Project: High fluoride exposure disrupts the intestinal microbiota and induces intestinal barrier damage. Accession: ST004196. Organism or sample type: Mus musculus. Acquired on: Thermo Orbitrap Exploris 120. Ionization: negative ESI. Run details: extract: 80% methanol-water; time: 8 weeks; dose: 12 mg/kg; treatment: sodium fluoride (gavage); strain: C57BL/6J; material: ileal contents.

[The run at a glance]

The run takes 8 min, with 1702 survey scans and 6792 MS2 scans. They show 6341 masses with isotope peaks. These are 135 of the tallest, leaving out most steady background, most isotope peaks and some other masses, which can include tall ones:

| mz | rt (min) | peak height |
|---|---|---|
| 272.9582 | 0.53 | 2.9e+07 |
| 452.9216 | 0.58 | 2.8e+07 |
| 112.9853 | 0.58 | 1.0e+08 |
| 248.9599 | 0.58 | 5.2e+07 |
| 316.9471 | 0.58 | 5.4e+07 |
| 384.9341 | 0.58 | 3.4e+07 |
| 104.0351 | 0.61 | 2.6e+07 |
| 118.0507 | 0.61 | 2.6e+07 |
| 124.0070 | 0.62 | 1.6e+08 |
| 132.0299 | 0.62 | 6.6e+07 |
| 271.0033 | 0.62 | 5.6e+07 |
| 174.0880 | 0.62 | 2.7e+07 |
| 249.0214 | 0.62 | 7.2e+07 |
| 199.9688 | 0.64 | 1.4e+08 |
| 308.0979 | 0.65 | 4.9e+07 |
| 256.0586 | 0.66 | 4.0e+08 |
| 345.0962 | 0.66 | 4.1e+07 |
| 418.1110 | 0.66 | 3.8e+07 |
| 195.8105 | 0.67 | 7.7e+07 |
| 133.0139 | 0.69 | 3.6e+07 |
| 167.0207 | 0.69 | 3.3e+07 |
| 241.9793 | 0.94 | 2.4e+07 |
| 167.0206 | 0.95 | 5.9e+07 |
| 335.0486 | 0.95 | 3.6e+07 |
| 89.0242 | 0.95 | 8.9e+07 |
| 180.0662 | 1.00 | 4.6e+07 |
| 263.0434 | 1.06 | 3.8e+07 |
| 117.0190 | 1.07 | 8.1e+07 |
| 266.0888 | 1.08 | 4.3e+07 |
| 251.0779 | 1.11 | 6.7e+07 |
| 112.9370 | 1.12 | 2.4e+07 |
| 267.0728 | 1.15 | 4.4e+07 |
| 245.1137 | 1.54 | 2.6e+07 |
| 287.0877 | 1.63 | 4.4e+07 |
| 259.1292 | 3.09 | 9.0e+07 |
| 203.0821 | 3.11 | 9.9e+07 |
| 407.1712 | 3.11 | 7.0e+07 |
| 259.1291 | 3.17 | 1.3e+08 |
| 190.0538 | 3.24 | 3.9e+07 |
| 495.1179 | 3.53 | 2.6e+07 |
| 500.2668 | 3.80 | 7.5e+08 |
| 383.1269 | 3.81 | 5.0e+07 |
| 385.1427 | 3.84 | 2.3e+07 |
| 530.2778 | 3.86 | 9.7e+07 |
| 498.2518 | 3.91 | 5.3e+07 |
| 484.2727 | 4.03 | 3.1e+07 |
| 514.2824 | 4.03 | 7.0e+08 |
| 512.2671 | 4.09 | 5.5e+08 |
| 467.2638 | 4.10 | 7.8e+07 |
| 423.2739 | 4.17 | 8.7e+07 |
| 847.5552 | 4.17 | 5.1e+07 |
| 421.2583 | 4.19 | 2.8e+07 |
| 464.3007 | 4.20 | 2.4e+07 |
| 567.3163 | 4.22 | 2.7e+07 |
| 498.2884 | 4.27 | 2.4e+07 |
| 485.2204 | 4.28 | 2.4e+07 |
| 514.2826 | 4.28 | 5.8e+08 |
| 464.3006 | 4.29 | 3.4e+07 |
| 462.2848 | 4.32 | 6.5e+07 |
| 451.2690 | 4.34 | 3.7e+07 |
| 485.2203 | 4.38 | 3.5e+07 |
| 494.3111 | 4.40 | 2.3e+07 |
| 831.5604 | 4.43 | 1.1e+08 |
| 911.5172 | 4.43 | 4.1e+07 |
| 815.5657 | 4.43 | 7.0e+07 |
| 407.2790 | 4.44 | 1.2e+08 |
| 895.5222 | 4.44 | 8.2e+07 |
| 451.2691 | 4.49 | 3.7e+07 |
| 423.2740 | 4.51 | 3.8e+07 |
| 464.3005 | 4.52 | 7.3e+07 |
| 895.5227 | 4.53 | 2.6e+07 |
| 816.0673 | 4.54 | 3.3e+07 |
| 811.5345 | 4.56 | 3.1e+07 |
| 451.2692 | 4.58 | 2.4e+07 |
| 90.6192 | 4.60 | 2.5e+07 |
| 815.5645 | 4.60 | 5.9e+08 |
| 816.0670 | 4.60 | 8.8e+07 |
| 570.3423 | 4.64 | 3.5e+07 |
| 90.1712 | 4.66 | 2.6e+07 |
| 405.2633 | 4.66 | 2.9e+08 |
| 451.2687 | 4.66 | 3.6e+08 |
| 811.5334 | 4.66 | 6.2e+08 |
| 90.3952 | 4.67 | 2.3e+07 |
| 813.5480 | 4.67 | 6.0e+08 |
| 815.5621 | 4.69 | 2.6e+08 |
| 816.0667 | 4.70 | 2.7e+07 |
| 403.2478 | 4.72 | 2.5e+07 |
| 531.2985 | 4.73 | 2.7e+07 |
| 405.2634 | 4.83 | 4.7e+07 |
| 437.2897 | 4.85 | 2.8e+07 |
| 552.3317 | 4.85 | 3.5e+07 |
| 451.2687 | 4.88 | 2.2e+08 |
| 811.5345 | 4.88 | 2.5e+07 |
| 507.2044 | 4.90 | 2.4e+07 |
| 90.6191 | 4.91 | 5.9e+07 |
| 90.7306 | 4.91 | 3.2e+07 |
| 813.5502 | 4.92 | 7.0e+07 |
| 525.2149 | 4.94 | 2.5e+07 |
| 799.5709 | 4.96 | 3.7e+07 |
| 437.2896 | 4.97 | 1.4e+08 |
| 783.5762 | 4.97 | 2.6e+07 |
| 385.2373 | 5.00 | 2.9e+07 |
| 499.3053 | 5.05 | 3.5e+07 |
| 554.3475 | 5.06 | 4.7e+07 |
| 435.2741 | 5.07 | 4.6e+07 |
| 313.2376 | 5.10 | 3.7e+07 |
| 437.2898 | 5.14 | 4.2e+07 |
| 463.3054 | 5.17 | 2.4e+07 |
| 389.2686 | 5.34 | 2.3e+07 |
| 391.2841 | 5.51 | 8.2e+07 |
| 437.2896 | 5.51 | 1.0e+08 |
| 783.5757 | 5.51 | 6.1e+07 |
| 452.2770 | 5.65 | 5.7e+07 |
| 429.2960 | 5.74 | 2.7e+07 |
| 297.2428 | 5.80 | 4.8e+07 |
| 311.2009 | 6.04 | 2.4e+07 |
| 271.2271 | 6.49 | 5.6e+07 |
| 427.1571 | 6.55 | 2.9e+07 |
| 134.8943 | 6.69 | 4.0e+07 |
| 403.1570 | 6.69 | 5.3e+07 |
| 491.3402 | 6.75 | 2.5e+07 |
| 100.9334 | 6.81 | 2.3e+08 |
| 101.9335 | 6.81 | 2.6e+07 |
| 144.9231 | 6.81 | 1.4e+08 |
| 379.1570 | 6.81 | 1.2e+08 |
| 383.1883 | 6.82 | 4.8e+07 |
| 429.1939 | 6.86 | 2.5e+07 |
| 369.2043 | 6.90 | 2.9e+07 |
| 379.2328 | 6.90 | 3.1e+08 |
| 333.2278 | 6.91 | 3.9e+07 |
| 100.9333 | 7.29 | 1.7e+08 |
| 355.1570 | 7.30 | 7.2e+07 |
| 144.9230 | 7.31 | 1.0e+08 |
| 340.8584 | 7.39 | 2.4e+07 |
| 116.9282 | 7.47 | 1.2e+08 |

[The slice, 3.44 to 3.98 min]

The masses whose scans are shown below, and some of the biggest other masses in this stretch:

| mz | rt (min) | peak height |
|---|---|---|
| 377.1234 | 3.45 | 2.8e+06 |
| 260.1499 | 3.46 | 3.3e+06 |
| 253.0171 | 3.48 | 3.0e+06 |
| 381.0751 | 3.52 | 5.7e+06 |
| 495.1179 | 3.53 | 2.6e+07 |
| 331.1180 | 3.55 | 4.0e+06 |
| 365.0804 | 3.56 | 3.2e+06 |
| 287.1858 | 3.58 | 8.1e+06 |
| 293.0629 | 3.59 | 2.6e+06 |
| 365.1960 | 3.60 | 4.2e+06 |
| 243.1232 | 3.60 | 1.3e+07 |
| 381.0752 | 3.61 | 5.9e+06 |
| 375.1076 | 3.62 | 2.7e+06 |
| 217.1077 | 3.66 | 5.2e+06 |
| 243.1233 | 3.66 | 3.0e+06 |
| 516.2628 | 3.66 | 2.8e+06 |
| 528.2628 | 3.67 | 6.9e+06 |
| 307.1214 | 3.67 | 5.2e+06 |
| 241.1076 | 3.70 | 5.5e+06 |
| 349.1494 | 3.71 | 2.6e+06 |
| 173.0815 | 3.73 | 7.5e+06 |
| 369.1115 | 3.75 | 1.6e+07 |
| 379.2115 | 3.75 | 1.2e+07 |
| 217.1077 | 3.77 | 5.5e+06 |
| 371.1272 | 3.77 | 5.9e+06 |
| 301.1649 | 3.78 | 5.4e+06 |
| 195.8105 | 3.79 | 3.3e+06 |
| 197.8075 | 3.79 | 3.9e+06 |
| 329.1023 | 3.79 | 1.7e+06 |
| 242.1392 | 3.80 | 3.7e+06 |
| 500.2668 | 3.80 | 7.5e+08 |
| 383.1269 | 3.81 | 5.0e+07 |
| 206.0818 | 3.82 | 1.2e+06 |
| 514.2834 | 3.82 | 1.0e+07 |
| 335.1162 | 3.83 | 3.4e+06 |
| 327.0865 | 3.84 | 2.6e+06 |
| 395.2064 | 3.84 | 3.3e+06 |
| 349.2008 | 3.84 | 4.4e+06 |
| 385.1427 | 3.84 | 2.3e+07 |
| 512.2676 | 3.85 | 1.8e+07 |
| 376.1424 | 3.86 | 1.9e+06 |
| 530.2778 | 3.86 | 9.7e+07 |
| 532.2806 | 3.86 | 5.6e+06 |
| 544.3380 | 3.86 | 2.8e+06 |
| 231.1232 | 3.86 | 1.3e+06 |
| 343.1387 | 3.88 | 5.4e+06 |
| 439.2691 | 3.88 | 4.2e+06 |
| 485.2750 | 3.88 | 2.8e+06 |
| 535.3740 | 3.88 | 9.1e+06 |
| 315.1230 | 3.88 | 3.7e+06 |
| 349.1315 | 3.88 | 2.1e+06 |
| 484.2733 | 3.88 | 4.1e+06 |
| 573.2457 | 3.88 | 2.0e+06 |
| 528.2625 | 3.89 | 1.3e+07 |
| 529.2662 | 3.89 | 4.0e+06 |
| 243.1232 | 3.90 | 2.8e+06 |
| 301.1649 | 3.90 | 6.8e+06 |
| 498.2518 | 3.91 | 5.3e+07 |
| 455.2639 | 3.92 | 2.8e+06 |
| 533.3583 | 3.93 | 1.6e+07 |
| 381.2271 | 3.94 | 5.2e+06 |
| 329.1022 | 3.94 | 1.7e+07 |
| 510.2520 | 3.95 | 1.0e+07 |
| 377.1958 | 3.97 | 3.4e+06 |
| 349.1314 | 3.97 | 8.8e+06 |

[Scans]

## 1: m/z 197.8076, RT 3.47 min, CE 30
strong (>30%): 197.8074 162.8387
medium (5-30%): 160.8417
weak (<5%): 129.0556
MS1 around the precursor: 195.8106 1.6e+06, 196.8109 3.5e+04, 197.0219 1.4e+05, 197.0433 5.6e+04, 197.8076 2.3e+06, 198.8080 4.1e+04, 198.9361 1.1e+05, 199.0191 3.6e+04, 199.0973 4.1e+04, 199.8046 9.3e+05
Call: Reads as inorganic or metal-containing ion. Confidence 0.65.

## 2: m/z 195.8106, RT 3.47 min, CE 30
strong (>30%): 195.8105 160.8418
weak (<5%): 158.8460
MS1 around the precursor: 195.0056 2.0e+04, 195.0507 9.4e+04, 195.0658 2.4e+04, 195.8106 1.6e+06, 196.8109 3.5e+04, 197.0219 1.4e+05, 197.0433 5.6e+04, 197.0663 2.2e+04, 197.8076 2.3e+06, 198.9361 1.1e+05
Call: Reads as inorganic or metal-containing ion. Confidence 0.80.

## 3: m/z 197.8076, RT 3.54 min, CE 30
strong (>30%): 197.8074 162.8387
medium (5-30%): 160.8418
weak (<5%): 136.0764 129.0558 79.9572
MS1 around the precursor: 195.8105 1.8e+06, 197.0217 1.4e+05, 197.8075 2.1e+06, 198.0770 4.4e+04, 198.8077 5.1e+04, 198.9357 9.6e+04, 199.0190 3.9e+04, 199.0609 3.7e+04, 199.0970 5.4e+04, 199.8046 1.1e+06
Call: Reads as inorganic or metal-containing ion. This scan alone may not settle the call. Confidence 0.78.

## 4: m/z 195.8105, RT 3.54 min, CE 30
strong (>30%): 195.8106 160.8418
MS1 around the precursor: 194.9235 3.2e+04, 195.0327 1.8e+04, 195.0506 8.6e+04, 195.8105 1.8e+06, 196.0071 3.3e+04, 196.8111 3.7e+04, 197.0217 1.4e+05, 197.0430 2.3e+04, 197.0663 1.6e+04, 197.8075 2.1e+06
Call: Reads as inorganic or metal-containing ion. Confidence 0.80.

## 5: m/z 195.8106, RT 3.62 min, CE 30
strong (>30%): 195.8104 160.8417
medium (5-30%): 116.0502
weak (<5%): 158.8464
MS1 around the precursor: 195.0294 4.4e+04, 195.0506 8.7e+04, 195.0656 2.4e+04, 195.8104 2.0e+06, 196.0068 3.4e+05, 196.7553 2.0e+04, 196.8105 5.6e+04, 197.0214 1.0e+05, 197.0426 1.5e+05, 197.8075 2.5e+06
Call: Reads as inorganic or metal-containing ion. This scan alone may not settle the call. Confidence 0.70.

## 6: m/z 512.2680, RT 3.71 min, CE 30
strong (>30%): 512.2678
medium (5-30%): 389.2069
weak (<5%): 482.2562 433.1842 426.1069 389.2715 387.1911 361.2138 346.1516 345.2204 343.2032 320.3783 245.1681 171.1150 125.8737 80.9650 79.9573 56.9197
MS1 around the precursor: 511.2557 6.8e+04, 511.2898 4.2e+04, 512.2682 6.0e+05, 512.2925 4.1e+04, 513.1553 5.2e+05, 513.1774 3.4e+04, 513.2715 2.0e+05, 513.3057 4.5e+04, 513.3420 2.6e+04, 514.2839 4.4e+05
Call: Tentative composition C26H42NO7S-. This spectrum alone may not be enough to confirm it.

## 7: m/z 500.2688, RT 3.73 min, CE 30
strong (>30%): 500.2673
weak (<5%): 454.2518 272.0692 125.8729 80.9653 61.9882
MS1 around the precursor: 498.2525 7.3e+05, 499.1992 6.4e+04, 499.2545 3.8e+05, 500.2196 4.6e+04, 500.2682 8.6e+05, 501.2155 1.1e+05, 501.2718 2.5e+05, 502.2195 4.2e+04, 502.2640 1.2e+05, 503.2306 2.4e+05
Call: Tentative composition C25H42NO7S-. This scan alone may not settle the call. Confidence 0.73.
Peaks:
  500.2673 C25H42NO7S- (precursor)
  272.0692 C15H12O5-•
  80.9653 HO3S-

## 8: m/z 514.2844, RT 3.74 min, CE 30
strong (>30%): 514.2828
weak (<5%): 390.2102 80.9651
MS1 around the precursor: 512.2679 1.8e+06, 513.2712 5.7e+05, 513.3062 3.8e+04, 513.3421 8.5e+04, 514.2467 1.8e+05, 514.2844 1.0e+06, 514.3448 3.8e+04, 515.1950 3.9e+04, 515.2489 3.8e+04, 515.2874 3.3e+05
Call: Tentative composition C26H44NO7S-. This scan alone may not settle the call.

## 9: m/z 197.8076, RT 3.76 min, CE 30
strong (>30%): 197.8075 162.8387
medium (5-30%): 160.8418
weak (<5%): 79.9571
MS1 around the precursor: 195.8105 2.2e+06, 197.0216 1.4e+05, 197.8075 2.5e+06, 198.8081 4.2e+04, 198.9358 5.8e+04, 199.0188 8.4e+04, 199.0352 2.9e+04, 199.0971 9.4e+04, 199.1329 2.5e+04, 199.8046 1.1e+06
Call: Reads as inorganic or metal-containing ion. This scan alone may not settle the call. Confidence 0.78.

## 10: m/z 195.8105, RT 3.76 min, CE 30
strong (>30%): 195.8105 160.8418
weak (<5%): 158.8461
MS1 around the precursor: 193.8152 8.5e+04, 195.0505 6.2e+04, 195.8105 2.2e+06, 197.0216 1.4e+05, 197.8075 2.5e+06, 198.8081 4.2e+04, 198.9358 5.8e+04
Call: Reads as inorganic or metal-containing ion. Confidence 0.80.

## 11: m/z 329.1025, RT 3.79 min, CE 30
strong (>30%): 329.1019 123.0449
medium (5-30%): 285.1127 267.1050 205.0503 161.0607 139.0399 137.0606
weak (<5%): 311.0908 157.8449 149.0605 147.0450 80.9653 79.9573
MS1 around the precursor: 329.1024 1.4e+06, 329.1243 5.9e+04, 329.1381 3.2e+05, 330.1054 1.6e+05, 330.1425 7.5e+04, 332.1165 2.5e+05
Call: The ion is C18H17O6-. Confidence 1.00.
Peaks:
  329.1019 C18H17O6- (precursor)
  285.1127 C17H17O4-
  205.0503 C11H9O4-
  161.0607 C10H9O2-
  139.0399 C7H7O3-
  137.0606 C8H9O2-
  123.0449 C7H7O2-

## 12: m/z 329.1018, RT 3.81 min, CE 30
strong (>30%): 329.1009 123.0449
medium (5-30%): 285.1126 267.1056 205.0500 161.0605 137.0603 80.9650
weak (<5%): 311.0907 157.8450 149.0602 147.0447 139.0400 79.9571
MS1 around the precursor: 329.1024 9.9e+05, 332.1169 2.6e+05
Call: The ion is C18H17O6-. Confidence 1.00.
Peaks:
  329.1009 C18H17O6- (precursor)
  285.1126 C17H17O4-
  205.0500 C11H9O4-
  161.0605 C10H9O2-
  147.0447 C9H7O2-
  137.0603 C8H9O2-
  123.0449 C7H7O2-

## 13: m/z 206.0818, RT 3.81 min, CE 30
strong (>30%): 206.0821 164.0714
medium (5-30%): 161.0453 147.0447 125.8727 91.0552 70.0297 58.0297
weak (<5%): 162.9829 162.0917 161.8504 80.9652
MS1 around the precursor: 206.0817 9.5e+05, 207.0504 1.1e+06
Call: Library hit: N-acetylphenylalanine; C11H13NO3; [M-H]-; CC(=O)NC(Cc1ccccc1)C(=O)O. Belongs to Carboxylic acids and derivatives.
Peaks:
  206.0821 C11H12NO3- (precursor)
  164.0714 C9H10NO2-
  162.0917 C10H12NO-
  147.0447 C9H7O2- from *C(Cc1ccccc1)C(=O)O
  91.0552 C7H7- from *Cc1ccccc1
  70.0297 C3H4NO-
  58.0297 C2H4NO-

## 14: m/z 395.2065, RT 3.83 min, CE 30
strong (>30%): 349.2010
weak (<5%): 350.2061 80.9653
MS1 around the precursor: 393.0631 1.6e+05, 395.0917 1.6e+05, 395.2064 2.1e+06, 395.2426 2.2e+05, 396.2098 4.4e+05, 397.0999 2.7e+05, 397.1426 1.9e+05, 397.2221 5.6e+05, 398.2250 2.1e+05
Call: The ion is C21H31O7-. Confidence 0.98.
Peaks:
  349.2010 C20H29O5-

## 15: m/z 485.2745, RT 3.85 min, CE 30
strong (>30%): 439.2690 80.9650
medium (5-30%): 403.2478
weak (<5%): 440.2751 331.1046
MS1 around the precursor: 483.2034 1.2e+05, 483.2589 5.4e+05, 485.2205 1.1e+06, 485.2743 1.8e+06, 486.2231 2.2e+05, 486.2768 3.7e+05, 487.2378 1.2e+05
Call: The ion is C25H41O9-. Confidence 0.99.
Peaks:
  439.2690 C24H39O7-
  403.2478 C24H35O5-

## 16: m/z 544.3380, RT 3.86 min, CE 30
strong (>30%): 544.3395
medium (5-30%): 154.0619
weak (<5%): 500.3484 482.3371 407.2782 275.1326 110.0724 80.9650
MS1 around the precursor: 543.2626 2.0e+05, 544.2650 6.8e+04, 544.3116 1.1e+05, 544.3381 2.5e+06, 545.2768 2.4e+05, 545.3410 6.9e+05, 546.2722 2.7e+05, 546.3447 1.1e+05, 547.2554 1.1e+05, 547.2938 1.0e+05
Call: Level 3: C30H47N3O6 | [M-H]- | His-CA or isomer | CC(CCC(=O)NC(Cc1c[nH]cn1)C(=O)O)C1CCC2C3C(O)CC4CC(O)CCC4(C)C3CC(O)C12C Could also be His-bMCA (CC(CCC(=O)NC(Cc1c[nH]cn1)C(=O)O)C1CCC2C3C(O)C(O)C4CC(O)CCC4(C)C3CCC12C).
Peaks:
  544.3395 C30H46N3O6- (precursor)
  500.3484 C29H46N3O4-
  482.3371 C29H44N3O3-
  154.0619 C6H8N3O2-
  110.0724 C5H8N3-

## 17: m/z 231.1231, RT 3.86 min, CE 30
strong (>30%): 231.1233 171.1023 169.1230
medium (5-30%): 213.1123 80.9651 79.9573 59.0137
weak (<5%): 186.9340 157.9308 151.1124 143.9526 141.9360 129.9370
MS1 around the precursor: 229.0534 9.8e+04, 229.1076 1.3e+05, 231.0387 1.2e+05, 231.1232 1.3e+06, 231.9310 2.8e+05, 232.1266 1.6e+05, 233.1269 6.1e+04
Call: The ion is C11H19O5-. Confidence 1.00. Likely class: Hydroxy acids and derivatives.
Peaks:
  231.1233 C11H19O5- (precursor)
  213.1123 C11H17O4-
  171.1023 C9H15O3-
  169.1230 C10H17O2-
  59.0137 C2H3O2-

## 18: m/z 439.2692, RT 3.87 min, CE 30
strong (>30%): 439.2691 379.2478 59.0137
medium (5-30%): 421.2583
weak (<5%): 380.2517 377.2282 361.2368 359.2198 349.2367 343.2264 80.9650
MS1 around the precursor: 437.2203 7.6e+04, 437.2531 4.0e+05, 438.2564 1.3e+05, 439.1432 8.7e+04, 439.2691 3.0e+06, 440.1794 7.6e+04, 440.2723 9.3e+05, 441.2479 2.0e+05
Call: The ion is C24H39O7-. Confidence 0.99.
Peaks:
  439.2691 C24H39O7- (precursor)
  421.2583 C24H37O6-
  379.2478 C22H35O5-
  361.2368 C22H33O4-
  59.0137 C2H3O2-

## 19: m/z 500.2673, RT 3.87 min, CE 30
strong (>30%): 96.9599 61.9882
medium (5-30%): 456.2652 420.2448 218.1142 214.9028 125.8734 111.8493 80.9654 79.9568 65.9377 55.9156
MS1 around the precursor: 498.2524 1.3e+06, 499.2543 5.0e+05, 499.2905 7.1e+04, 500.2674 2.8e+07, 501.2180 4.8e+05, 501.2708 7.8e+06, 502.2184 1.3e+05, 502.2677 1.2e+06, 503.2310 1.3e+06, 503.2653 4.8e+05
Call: Tentative composition C25H42NO7S-. This scan alone may not settle the call. Confidence 0.73.
Peaks:
  96.9599 HO4S-
  80.9654 HO3S-

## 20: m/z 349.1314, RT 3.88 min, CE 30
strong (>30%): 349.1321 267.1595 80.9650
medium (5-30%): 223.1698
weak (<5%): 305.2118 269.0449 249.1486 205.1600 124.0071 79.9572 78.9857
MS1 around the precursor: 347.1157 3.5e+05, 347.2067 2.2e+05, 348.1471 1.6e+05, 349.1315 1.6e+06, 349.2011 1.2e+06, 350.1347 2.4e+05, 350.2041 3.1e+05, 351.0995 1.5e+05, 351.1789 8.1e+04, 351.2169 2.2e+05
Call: Candidate ion formulas, none certain: C15H25O7S-, score 0.67. The first would be C15H26O7S as [M-H]-. Assuming C15H25O7S-: assigned ions: 267.1595 C15H23O4-, 223.1698 C14H23O2-, 80.9650 HO3S-. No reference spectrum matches.

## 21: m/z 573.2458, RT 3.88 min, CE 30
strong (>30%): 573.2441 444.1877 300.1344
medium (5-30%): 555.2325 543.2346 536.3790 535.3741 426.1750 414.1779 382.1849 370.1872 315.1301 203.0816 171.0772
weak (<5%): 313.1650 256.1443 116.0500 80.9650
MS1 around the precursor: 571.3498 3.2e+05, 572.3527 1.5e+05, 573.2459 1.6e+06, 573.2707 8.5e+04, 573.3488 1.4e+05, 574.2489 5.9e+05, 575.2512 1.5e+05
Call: Tentative composition C30H33N6O6-. Confidence 0.59.
Peaks:
  573.2441 C30H33N6O6- (precursor)
  543.2346 C29H31N6O5-
  444.1877 C21H26N5O6-
  414.1779 C20H24N5O5-
  370.1872 C19H24N5O3-
  315.1301 C12H19N4O6-
  313.1650 C16H25O6-
  300.1344 C16H18N3O3-
  256.1443 C15H18N3O-
  203.0816 C11H11N2O2-
  171.0772 C7H11N2O3-
  116.0500 C8H6N-

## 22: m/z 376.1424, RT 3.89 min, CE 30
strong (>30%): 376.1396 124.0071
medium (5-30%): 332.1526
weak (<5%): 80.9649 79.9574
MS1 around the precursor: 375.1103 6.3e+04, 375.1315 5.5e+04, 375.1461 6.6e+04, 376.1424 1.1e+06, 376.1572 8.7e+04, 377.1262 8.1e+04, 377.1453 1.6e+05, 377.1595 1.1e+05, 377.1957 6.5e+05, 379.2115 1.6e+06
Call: Losses from the precursor: CO2 to 332.1526. Candidate ion formulas, none certain: C16H26NO7S-, score 0.87. The first would be C16H27NO7S as [M-H]-. Assuming C16H26NO7S-: fragments: 332.1526 C15H26NO5S-, 124.0071 C2H6NO3S-. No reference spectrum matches.

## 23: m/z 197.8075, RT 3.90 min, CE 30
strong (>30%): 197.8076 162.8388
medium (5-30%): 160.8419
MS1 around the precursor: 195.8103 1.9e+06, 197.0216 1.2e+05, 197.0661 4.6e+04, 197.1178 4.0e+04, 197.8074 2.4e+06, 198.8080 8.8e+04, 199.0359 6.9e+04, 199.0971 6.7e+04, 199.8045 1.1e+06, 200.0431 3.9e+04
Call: Reads as inorganic or metal-containing ion. This scan alone may not settle the call. Confidence 0.78.

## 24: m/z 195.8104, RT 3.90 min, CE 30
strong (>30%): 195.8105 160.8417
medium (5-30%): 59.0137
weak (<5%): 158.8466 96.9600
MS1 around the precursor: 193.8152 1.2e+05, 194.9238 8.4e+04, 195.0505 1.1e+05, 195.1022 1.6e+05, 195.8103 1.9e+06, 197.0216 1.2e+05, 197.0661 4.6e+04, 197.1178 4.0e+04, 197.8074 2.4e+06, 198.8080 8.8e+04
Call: Reads as inorganic or metal-containing ion. This scan alone may not settle the call. Confidence 0.77.

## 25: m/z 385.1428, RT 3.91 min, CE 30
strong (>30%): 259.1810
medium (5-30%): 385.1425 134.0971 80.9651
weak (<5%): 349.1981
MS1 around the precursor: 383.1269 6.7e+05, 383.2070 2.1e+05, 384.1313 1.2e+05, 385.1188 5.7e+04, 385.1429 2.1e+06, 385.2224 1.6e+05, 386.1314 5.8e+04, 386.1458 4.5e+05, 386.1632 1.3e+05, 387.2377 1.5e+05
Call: Candidate ion formulas, none certain: C17H25N2O6S-, score 0.63. The first would be C17H26N2O6S as [M-H]-. Assuming C17H25N2O6S-: assigned product ions: 259.1810 C16H23N2O-, 134.0971 C9H12N-, 80.9651 HO3S-. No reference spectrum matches.

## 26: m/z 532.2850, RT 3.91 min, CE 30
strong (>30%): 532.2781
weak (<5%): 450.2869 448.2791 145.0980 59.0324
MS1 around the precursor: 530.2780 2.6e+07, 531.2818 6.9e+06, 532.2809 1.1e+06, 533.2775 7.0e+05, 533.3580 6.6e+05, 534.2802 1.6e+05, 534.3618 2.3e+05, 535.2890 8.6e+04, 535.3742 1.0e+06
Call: Tentative composition C26H44NO8S-. What was isolated is the M+2 isotope of that ion.

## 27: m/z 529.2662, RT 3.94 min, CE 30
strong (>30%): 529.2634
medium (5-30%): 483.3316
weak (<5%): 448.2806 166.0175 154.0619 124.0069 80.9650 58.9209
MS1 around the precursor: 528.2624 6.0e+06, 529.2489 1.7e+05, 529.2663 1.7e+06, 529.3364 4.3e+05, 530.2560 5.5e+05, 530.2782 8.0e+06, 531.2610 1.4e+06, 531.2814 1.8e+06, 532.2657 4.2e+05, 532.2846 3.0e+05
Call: Tentative composition C26H41O11-. Another ion of the same compound would help confirm this.

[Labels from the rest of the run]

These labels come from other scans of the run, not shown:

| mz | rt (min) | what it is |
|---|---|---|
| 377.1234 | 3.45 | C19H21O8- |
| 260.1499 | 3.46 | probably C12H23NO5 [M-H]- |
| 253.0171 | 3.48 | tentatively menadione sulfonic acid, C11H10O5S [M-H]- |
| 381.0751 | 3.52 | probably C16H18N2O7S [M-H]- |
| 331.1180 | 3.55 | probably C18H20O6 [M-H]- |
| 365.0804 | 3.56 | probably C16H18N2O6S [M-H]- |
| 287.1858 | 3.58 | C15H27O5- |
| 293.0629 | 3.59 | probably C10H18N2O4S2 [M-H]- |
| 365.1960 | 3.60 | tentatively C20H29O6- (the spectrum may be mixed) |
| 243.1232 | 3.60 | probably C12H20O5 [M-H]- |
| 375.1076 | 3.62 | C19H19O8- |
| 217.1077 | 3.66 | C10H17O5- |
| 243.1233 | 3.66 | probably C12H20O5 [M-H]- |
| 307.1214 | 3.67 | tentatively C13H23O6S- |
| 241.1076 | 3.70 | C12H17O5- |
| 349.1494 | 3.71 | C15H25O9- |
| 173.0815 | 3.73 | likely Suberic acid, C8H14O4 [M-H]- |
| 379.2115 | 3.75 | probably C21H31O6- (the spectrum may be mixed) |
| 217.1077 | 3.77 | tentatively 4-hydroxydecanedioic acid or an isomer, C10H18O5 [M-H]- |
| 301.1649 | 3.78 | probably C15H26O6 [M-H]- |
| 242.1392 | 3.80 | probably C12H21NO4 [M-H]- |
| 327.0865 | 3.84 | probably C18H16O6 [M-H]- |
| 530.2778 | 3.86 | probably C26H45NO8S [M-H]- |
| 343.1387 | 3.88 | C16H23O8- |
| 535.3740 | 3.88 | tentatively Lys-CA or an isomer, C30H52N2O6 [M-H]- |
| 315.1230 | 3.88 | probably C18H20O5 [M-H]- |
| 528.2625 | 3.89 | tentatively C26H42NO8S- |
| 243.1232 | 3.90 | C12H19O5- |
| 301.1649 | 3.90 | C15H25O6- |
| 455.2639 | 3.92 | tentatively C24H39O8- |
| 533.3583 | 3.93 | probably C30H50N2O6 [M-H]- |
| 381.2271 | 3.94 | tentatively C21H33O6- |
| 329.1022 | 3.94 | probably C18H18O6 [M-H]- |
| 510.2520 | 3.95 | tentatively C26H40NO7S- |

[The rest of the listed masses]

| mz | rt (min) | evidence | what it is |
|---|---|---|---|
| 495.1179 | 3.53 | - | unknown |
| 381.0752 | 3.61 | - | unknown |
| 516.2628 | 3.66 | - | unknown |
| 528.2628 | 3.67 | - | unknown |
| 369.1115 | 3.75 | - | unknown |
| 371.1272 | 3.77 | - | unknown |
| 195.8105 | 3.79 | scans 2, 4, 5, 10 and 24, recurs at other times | probably an inorganic or metal-containing ion (perhaps background, or a peak's tail) |
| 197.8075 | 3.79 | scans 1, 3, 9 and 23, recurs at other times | probably an inorganic or metal-containing ion (perhaps background, or a peak's tail) |
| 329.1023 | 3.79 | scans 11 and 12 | C18H17O6- |
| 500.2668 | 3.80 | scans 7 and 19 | tentatively C25H42NO7S- |
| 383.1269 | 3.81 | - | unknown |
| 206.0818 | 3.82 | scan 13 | putatively N-acetylphenylalanine, C11H13NO3 [M-H]- |
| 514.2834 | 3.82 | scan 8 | tentatively C26H44NO7S- |
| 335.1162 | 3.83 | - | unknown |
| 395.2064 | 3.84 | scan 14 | C21H31O7- |
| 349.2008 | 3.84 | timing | probably an in-source fragment of the molecule that gives 395.2064 (C21H31O7-) |
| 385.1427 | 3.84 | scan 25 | unknown |
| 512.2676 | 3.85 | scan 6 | tentatively C26H42NO7S- |
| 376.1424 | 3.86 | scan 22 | unknown |
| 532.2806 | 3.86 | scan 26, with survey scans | probably an isotope peak of 530.2778 |
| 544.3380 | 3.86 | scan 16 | tentatively His-CA or an isomer, C30H47N3O6 [M-H]- |
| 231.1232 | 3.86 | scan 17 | C11H19O5- |
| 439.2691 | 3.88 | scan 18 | C24H39O7- |
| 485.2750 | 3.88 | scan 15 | C25H41O9- |
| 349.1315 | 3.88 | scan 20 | unknown |
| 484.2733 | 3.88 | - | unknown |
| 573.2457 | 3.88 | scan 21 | tentatively C30H33N6O6- |
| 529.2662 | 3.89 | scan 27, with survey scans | probably an isotope peak of 528.2625, and not the ion that its scan alone suggests |
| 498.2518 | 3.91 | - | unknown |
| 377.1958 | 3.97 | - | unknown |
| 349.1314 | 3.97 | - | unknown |